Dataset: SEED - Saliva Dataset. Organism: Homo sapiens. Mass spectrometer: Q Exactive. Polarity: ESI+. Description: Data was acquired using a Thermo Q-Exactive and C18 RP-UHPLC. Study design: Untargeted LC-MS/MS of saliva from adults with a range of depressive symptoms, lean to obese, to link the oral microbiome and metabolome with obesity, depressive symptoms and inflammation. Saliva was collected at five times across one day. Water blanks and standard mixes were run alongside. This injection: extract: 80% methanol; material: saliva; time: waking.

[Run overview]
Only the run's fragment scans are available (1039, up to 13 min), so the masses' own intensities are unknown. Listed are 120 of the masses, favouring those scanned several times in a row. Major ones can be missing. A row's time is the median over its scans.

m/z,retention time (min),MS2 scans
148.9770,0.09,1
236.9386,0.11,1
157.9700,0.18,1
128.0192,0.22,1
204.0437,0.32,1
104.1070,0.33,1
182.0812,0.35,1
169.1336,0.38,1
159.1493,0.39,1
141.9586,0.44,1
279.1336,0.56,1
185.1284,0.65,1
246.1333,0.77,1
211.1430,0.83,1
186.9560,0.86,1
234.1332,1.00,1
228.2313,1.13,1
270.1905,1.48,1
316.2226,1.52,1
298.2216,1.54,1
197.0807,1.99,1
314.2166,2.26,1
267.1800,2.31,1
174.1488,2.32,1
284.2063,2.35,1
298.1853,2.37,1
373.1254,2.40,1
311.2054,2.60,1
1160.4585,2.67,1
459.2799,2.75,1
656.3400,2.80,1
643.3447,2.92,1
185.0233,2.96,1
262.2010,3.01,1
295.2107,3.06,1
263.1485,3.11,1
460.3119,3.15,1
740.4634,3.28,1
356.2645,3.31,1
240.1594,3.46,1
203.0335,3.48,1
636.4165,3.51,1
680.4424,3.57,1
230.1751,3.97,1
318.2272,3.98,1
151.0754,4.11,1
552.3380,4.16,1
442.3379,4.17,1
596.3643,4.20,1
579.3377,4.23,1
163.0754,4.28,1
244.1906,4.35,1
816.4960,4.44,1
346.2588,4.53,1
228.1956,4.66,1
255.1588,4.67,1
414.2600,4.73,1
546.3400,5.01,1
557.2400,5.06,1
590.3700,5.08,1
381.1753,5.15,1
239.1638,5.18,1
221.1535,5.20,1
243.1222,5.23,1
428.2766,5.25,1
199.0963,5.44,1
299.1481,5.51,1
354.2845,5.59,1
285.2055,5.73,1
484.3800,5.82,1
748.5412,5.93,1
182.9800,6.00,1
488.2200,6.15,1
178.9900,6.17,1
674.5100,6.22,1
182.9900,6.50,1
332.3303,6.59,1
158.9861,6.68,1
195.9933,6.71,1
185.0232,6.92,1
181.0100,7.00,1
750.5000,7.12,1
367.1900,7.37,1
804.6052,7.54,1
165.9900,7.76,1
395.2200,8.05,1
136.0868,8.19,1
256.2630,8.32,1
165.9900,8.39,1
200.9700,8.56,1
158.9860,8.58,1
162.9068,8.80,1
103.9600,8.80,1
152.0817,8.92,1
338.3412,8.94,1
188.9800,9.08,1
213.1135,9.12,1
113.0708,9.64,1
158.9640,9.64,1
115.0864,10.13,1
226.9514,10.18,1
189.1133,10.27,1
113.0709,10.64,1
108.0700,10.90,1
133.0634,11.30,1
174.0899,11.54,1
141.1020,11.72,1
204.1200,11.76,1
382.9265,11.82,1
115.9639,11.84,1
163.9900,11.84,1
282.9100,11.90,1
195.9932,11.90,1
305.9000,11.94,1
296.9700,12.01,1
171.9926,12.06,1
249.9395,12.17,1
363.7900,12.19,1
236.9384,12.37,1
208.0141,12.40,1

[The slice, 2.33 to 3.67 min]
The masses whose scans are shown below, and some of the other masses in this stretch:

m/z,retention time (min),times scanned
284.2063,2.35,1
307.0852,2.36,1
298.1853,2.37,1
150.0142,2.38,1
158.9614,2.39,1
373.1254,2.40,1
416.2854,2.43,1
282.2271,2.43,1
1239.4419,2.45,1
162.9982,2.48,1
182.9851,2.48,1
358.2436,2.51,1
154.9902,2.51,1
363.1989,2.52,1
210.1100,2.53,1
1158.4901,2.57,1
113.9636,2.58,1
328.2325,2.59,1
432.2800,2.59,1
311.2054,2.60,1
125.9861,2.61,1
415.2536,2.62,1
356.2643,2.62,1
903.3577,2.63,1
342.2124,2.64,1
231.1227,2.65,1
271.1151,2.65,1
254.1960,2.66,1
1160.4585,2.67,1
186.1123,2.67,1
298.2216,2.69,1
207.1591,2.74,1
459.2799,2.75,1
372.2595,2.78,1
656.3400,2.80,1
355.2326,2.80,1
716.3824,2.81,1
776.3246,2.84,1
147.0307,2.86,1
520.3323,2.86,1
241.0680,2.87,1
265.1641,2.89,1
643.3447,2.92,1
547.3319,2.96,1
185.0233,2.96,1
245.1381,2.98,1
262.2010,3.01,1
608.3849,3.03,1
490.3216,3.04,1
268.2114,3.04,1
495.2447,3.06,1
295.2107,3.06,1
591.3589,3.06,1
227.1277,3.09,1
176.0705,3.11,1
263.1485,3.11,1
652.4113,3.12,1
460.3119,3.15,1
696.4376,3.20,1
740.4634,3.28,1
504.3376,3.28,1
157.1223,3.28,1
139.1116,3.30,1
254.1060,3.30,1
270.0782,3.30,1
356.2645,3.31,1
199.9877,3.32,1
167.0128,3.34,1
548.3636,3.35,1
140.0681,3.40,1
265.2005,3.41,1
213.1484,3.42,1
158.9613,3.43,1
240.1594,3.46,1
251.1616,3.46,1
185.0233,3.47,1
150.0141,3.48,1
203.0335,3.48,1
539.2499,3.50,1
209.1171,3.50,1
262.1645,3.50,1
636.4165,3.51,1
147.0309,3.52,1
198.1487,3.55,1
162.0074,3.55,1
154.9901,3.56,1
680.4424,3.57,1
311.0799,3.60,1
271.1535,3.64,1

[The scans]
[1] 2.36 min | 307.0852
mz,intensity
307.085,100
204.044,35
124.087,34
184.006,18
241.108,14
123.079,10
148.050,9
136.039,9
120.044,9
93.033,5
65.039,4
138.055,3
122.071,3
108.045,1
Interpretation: Likely Cc1cc(C)nc(NS(=O)(=O)c2ccc(NC=O)cc2)n1 (C13H14N4O3S, [M+H]+). (p = 0.73). Class: Benzene and substituted derivatives.
Possible structures for C13H14N4O3S [M+H]+ (probability):
Cc1cc(C)nc(NS(=O)(=O)c2ccc(NC=O)cc2)n1, p=0.73
not listed, p=0.27

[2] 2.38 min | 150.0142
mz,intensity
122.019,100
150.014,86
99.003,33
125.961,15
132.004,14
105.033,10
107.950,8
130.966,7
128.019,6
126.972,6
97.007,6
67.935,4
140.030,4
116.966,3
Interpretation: Neutral losses: H2O to 132.004, CO to 122.019.

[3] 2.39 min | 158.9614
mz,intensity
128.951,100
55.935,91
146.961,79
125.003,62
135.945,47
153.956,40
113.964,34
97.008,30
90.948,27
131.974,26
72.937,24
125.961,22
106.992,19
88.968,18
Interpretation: Likely salt cluster ion. (p = 0.80)

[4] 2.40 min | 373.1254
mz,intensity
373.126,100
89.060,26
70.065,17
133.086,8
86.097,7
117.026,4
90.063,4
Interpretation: Fragments with one fitting formula: 133.086 C6H13O3+, 89.060 C4H9O2+, 86.097 C5H12N+, 70.065 C4H8N+. Commonly read as 133.086 (polyethylene glycol unit), 89.060 (polyethylene glycol unit), 86.097 (leucine or isoleucine immonium), though other structures fit.

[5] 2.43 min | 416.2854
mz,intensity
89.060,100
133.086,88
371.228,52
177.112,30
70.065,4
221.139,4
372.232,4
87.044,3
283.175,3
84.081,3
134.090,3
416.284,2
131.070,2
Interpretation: Neutral losses: C2H7N to 371.228. C18H42NO9+; most likely C18H38O9 as [M+NH4]+. No structure assigned. (p = 0.84). Class: Organooxygen compounds.
Possible structures for C18H38O9 [M+NH4]+ (probability):
3,6,9,12,15,18,21,24-octaoxahexacosan-1-ol, CCOCCOCCOCCOCCOCCOCCOCCOCCO, p=0.41
not listed, p=0.59

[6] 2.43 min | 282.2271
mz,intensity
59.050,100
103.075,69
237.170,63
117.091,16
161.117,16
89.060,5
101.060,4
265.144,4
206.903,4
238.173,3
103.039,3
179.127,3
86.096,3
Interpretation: Neutral losses: C2H7N to 237.170. Best ion formula, uncertain: C13H32NO5+. (p = 0.70) Class: Organooxygen compounds.

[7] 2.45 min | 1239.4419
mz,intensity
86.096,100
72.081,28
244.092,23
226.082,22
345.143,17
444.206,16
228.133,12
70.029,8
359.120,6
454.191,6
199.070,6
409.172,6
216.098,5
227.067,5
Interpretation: Fragments with one fitting formula: 86.096 C5H12N+, 72.081 C4H10N+, 70.029 C3H4NO+. Commonly read as 86.096 (leucine or isoleucine immonium), though other structures fit.

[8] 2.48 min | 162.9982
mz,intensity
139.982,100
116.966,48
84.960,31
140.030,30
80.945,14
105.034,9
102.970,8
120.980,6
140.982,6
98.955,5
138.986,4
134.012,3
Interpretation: Likely inorganic or metal-containing ion. A better scan would help confirm this. (p = 0.78)

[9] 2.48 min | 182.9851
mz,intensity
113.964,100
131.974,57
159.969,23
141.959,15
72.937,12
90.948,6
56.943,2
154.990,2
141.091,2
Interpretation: Likely inorganic or metal-containing ion. (p = 0.80)

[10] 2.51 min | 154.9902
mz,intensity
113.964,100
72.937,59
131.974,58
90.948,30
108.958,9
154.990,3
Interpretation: Likely inorganic or metal-containing ion. (p = 0.80)

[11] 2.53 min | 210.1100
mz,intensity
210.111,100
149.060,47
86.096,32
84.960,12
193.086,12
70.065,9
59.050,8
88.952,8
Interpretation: Best ion formula, uncertain: C9H17NNaO3+. Another ion of the same compound would help confirm this.

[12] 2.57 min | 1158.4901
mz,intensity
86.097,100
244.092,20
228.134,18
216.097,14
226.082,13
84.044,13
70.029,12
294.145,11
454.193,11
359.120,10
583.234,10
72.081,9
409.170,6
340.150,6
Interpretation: Fragments with one fitting formula: 86.097 C5H12N+, 84.044 C4H6NO+, 72.081 C4H10N+, 70.029 C3H4NO+. Commonly read as 86.097 (leucine or isoleucine immonium), though other structures fit.

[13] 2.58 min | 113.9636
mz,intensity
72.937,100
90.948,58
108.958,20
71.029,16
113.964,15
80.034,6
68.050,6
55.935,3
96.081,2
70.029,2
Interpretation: Reads as iron adduct ion (FeC2H4NO+). (p = 0.97)

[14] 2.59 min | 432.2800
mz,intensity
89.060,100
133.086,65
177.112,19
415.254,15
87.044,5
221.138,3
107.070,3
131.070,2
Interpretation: Neutral losses: NH3 to 415.254. Likely Nonaethylene glycol, OCCOCCOCCOCCOCCOCCOCCOCCOCCO (C18H38O10, [M+NH4]+). (p = 0.88). Class: Organooxygen compounds.
Possible structures for C18H38O10 [M+NH4]+ (probability):
Nonaethylene glycol, OCCOCCOCCOCCOCCOCCOCCOCCOCCO, p=0.88
not listed, p=0.12

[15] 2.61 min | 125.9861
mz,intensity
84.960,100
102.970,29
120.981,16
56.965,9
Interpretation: Reads as calcium adduct ion (CaC3H4NO2+). (p = 0.65)

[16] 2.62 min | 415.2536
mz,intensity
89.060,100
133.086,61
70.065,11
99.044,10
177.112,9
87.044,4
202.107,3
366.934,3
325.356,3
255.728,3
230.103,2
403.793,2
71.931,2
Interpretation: Appears at about the same time as scan 14, and the two masses fit one molecule, C18H38O10, as [M+NH4]+ there and [M+H]+ here. Without that clue: Fragments with one fitting formula: 133.086 C6H13O3+, 89.060 C4H9O2+, 70.065 C4H8N+. Commonly read as 133.086 (polyethylene glycol unit), 89.060 (polyethylene glycol unit), though other structures fit.

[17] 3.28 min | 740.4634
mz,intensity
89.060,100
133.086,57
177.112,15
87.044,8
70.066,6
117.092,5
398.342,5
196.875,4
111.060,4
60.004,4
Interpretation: Likely HO-PEG16-OH, OCCOCCOCCOCCOCCOCCOCCOCCOCCOCCOCCOCCOCCOCCOCCOCCO (C32H66O17, [M+NH4]+). (p = 0.82). Class: Organooxygen compounds.
Possible structures for C32H66O17 [M+NH4]+ (probability):
HO-PEG16-OH, OCCOCCOCCOCCOCCOCCOCCOCCOCCOCCOCCOCCOCCOCCOCCOCCO, p=0.82
not listed, p=0.18

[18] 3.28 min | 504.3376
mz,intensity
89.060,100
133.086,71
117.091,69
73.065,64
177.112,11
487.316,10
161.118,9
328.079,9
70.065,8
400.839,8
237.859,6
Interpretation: Tentatively CCOCCOCCOCCOCCOCCOCCOCCOCCOCCOCCO (C22H46O11, [M+NH4]+). (p = 0.61). Class: Organooxygen compounds.
Possible structures for C22H46O11 [M+NH4]+ (probability):
CCOCCOCCOCCOCCOCCOCCOCCOCCOCCOCCO, p=0.61
not listed, p=0.39

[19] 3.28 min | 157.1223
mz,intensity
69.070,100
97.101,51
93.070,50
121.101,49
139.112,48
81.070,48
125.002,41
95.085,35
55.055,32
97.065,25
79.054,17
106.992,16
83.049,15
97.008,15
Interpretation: Neutral losses: H2O to 139.112, 2 H2O to 121.101, C2H4O2 to 97.101. [M+H]+ of C9H16O2; a weak lead is Delta-nonalactone, CCCCC1CCCC(=O)O1 or something close to it. (p = 0.50). Class: Lactones.
Possible structures for C9H16O2 [M+H]+ (probability):
Delta-nonalactone, CCCCC1CCCC(=O)O1, p=0.28
-Nonanolactone, CCCCCC1CCC(=O)O1, p=0.14
3-Methyl-4-octanolide, CCCCC1OC(=O)CC1C, p=0.05
4-Hydroxynonenal, CCCCCC(O)C=CC=O, p=0.03
not listed, p=0.50

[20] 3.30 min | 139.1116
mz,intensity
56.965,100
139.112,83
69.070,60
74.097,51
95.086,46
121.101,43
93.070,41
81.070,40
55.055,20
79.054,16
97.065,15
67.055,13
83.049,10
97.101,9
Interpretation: Appears at about the same time as scan 19, and the two masses fit one molecule, C9H16O2, as [M+H]+ there and [M+H-H2O]+ here. That would make the ion C9H15O+.
Possible structures (probability):
Trans,cis-2,6-Nonadienal, CCC=CCCC=CC=O as [M+H]+, p=0.10
4-Hydroxynonenal, CCCCCC(O)C=CC=O as [M+H-H2O]+, p=0.05
2-prop-2-enylcyclohexan-1-one, C=CCC1CCCCC1=O as [M+H]+, p=0.03
not listed, p=0.82

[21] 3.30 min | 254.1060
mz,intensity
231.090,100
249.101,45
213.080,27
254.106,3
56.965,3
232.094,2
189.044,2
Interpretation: Likely metal adduct ion. (p = 0.59)

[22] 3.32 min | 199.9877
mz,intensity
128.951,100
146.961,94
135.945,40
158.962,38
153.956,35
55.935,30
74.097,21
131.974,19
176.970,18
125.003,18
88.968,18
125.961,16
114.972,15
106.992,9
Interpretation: Likely inorganic or metal-containing ion. (p = 0.80)

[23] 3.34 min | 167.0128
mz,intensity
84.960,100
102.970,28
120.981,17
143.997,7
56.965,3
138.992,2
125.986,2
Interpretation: Likely inorganic or metal-containing ion. (p = 0.80)

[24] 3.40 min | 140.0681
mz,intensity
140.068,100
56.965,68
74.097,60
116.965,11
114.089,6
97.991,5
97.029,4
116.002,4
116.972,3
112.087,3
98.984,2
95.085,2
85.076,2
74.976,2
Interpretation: The ion is C5H11NNaO2+. Another ion of the same compound would help confirm this. Much of the strong signal is not assigned to this ion.

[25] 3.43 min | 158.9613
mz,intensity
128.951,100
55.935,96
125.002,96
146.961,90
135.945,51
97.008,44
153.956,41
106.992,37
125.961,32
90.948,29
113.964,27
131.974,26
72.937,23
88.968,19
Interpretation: Likely salt cluster ion. (p = 0.80)

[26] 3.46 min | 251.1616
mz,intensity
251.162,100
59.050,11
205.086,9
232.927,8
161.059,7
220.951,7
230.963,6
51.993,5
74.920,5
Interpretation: Best ion formula, uncertain: C13H24NaO3+.

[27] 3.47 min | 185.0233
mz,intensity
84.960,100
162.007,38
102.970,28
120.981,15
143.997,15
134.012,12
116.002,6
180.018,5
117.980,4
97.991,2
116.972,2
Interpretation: Reads as calcium adduct ion (CaC5H9N2O3+). (p = 0.93)

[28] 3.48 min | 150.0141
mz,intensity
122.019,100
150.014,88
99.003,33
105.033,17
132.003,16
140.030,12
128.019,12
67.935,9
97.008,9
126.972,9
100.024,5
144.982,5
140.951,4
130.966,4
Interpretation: Reads as magnesium adduct ion (MgC4H7O3Na+). (p = 0.51)

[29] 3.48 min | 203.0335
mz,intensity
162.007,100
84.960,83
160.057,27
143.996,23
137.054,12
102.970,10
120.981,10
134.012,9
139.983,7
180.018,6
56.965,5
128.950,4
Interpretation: Reads as calcium adduct ion (CaC5H11N2O4+). (p = 0.66)

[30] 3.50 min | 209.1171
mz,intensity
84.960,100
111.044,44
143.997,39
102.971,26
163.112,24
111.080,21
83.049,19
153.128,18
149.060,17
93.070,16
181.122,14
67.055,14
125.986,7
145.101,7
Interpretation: Neutral losses: CO to 181.122, CH2O2 to 163.112. The ion is C12H17O3+. May be an in-source fragment. (p = 0.99)

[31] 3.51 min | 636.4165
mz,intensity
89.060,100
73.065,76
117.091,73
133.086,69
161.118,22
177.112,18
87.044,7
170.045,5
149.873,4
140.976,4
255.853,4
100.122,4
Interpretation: Tentatively CCOCCOCCOCCOCCOCCOCCOCCOCCOCCOCCOCCOCCOCCO (C28H58O14, [M+NH4]+). (p = 0.68). Class: Organooxygen compounds.
Possible structures for C28H58O14 [M+NH4]+ (probability):
CCOCCOCCOCCOCCOCCOCCOCCOCCOCCOCCOCCOCCOCCO, p=0.68
not listed, p=0.32

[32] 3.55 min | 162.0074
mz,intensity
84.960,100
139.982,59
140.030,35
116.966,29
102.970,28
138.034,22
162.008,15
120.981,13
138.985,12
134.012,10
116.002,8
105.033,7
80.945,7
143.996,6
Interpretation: Likely inorganic or metal-containing ion. (p = 0.80)

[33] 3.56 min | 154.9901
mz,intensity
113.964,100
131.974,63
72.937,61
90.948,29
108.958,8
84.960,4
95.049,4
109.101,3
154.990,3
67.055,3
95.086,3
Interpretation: Likely inorganic or metal-containing ion. (p = 0.80)

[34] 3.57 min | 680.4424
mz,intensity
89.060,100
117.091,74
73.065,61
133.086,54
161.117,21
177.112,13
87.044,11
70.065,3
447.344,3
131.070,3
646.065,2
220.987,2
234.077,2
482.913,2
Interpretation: Tentatively CCOCCOCCOCCOCCOCCOCCOCCOCCOCCOCCOCCOCCOCCOCCO (C30H62O15, [M+NH4]+). (p = 0.67).
Possible structures for C30H62O15 [M+NH4]+ (probability):
CCOCCOCCOCCOCCOCCOCCOCCOCCOCCOCCOCCOCCOCCOCCO, p=0.67
not listed, p=0.33

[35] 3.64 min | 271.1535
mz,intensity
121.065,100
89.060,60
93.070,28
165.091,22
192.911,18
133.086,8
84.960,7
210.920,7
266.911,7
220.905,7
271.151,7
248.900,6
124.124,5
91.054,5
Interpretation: Likely 2-[2-[2-(2-phenoxyethoxy)ethoxy]ethoxy]ethanol, OCCOCCOCCOCCOc1ccccc1 (C14H22O5, [M+H]+). (p = 0.74). Class: Phenol ethers.
Possible structures for C14H22O5 [M+H]+ (probability):
2-[2-[2-(2-phenoxyethoxy)ethoxy]ethoxy]ethanol, OCCOCCOCCOCCOc1ccccc1, p=0.74
not listed, p=0.26

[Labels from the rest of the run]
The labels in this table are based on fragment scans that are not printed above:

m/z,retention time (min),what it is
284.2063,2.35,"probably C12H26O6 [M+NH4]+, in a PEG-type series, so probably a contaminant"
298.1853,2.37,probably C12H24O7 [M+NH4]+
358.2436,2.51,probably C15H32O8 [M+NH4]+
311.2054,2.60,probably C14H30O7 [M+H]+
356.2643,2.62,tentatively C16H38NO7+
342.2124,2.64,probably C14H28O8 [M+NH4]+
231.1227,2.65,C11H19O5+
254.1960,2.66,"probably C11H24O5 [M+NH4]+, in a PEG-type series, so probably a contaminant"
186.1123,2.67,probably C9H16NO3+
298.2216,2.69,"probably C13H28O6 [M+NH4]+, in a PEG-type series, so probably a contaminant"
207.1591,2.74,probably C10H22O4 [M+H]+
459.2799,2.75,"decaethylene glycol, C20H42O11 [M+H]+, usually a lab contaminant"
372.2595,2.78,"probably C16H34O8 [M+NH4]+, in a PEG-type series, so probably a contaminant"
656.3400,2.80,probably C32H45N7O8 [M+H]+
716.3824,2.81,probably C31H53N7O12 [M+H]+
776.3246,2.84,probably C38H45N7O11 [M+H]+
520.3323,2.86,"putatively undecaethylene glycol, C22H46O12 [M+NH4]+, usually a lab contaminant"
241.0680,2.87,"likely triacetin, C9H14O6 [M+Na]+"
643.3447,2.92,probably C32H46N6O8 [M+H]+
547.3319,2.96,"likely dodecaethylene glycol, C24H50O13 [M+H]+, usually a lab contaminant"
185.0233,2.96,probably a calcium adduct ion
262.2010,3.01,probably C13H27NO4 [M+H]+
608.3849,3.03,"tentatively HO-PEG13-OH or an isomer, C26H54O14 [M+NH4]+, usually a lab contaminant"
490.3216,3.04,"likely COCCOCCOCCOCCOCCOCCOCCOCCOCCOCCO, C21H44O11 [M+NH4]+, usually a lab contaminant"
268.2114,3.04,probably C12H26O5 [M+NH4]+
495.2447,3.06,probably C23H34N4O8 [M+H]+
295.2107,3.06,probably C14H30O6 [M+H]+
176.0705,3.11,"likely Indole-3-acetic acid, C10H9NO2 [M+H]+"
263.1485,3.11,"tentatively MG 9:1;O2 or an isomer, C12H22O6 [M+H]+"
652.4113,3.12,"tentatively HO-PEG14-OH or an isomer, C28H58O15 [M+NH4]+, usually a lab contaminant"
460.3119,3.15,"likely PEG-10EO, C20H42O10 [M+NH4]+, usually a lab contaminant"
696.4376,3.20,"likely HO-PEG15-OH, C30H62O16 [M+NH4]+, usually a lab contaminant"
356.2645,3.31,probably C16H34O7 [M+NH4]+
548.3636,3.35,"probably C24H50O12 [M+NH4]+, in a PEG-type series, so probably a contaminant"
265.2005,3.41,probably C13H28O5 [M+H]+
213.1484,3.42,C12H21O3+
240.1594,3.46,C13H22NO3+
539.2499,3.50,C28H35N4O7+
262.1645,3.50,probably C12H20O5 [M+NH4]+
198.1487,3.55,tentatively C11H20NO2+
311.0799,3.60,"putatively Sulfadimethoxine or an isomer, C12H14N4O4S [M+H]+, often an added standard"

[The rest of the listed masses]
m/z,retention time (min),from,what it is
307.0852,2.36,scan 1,"likely Cc1cc(C)nc(NS(=O)(=O)c2ccc(NC=O)cc2)n1, C13H14N4O3S [M+H]+"
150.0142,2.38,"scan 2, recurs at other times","unknown (perhaps background, or a peak's tail)"
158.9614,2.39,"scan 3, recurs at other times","probably a salt cluster ion (perhaps background, or a peak's tail)"
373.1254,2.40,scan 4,unknown
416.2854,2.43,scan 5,"probably C18H38O9 [M+NH4]+, in a PEG-type series, so probably a contaminant"
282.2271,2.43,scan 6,tentatively C13H32NO5+
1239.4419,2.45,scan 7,unknown
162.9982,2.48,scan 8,probably an inorganic or metal-containing ion
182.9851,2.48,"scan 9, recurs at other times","probably an inorganic or metal-containing ion (perhaps background, or a peak's tail)"
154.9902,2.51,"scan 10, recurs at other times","probably an inorganic or metal-containing ion (perhaps background, or a peak's tail)"
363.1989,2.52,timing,probably [M+Na]+ of the molecule that gives 358.2436 (C15H32O8)
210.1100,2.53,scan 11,tentatively C9H17NNaO3+
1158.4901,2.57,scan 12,unknown
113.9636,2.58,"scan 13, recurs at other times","probably an iron adduct ion (perhaps background, or a peak's tail)"
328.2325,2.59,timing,probably [M+NH4]+ of the molecule that gives 311.2054 (C14H30O7)
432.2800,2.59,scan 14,"likely Nonaethylene glycol, C18H38O10 [M+NH4]+, usually a lab contaminant"
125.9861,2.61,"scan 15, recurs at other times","probably a calcium adduct ion (perhaps background, or a peak's tail)"
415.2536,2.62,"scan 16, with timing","probably [M+H]+ of the molecule that gives 432.2800 (likely Nonaethylene glycol), usually a lab contaminant"
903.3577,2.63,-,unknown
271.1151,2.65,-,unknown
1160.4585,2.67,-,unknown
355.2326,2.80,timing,"probably [M+H]+ of the molecule that gives 372.2595 (C16H34O8), in a PEG-type series, so probably a contaminant"
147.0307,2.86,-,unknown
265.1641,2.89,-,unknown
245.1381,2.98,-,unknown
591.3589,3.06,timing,"probably [M+H]+ of the molecule that gives 608.3849 (tentatively HO-PEG13-OH or an isomer), usually a lab contaminant"
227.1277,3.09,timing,probably [M+H-2H2O]+ of the molecule that gives 263.1485 (tentatively MG 9:1;O2 or an isomer)
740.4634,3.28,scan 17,"likely HO-PEG16-OH, C32H66O17 [M+NH4]+, usually a lab contaminant"
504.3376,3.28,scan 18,"tentatively CCOCCOCCOCCOCCOCCOCCOCCOCCOCCOCCO, C22H46O11 [M+NH4]+, usually a lab contaminant"
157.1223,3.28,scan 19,"tentatively Delta-nonalactone or an isomer, C9H16O2 [M+H]+"
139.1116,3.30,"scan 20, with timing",probably [M+H-H2O]+ of the molecule that gives 157.1223 (tentatively Delta-nonalactone or an isomer)
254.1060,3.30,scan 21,probably a metal adduct ion
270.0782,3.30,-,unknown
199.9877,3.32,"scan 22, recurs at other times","probably an inorganic or metal-containing ion (perhaps background, or a peak's tail)"
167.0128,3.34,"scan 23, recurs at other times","probably an inorganic or metal-containing ion (perhaps background, or a peak's tail)"
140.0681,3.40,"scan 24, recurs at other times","probably C5H11NNaO2+ (the spectrum may be mixed) (perhaps background, or a peak's tail)"
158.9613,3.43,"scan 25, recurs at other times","probably a salt cluster ion (perhaps background, or a peak's tail)"
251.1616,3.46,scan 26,tentatively C13H24NaO3+
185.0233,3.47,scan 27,probably a calcium adduct ion
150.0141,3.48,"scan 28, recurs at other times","probably a magnesium adduct ion (perhaps background, or a peak's tail)"
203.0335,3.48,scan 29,probably a calcium adduct ion
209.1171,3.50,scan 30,C12H17O3+
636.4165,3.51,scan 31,"tentatively CCOCCOCCOCCOCCOCCOCCOCCOCCOCCOCCOCCOCCOCCO, C28H58O14 [M+NH4]+, usually a lab contaminant"
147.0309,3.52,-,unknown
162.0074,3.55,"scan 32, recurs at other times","probably an inorganic or metal-containing ion (perhaps background, or a peak's tail)"
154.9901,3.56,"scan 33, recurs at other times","probably an inorganic or metal-containing ion (perhaps background, or a peak's tail)"
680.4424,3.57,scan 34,"tentatively CCOCCOCCOCCOCCOCCOCCOCCOCCOCCOCCOCCOCCOCCOCCO, C30H62O15 [M+NH4]+, usually a lab contaminant"
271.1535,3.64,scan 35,"likely 2-[2-[2-(2-phenoxyethoxy)ethoxy]ethoxy]ethanol, C14H22O5 [M+H]+, usually a lab contaminant"

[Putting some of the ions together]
- At 2.51 min, 2 masses probably come from one molecule, C15H32O8: 358.2436 [M+NH4]+ and 363.1989 [M+Na]+.
- At 2.59 min, 2 masses probably come from one molecule, likely Nonaethylene glycol (C18H38O10), usually a lab contaminant: 432.2800 [M+NH4]+ and 415.2536 [M+H]+.
- At 2.60 min, 2 masses probably come from one molecule, C14H30O7: 311.2054 [M+H]+ and 328.2325 [M+NH4]+.
- At 2.78 min, 2 masses probably come from one molecule, C16H34O8, in a PEG-type series, so probably a contaminant: 372.2595 [M+NH4]+ and 355.2326 [M+H]+.
- At 3.03 min, 2 masses probably come from one molecule, tentatively HO-PEG13-OH or an isomer (C26H54O14), usually a lab contaminant: 608.3849 [M+NH4]+ and 591.3589 [M+H]+.
- At 3.11 min, 2 masses probably come from one molecule, tentatively MG 9:1;O2 or an isomer (C12H22O6): 263.1485 [M+H]+ and 227.1277 [M+H-2H2O]+.
- At 3.28 min, 2 masses probably come from one molecule, tentatively Delta-nonalactone or an isomer (C9H16O2): 157.1223 [M+H]+ and 139.1116 [M+H-H2O]+.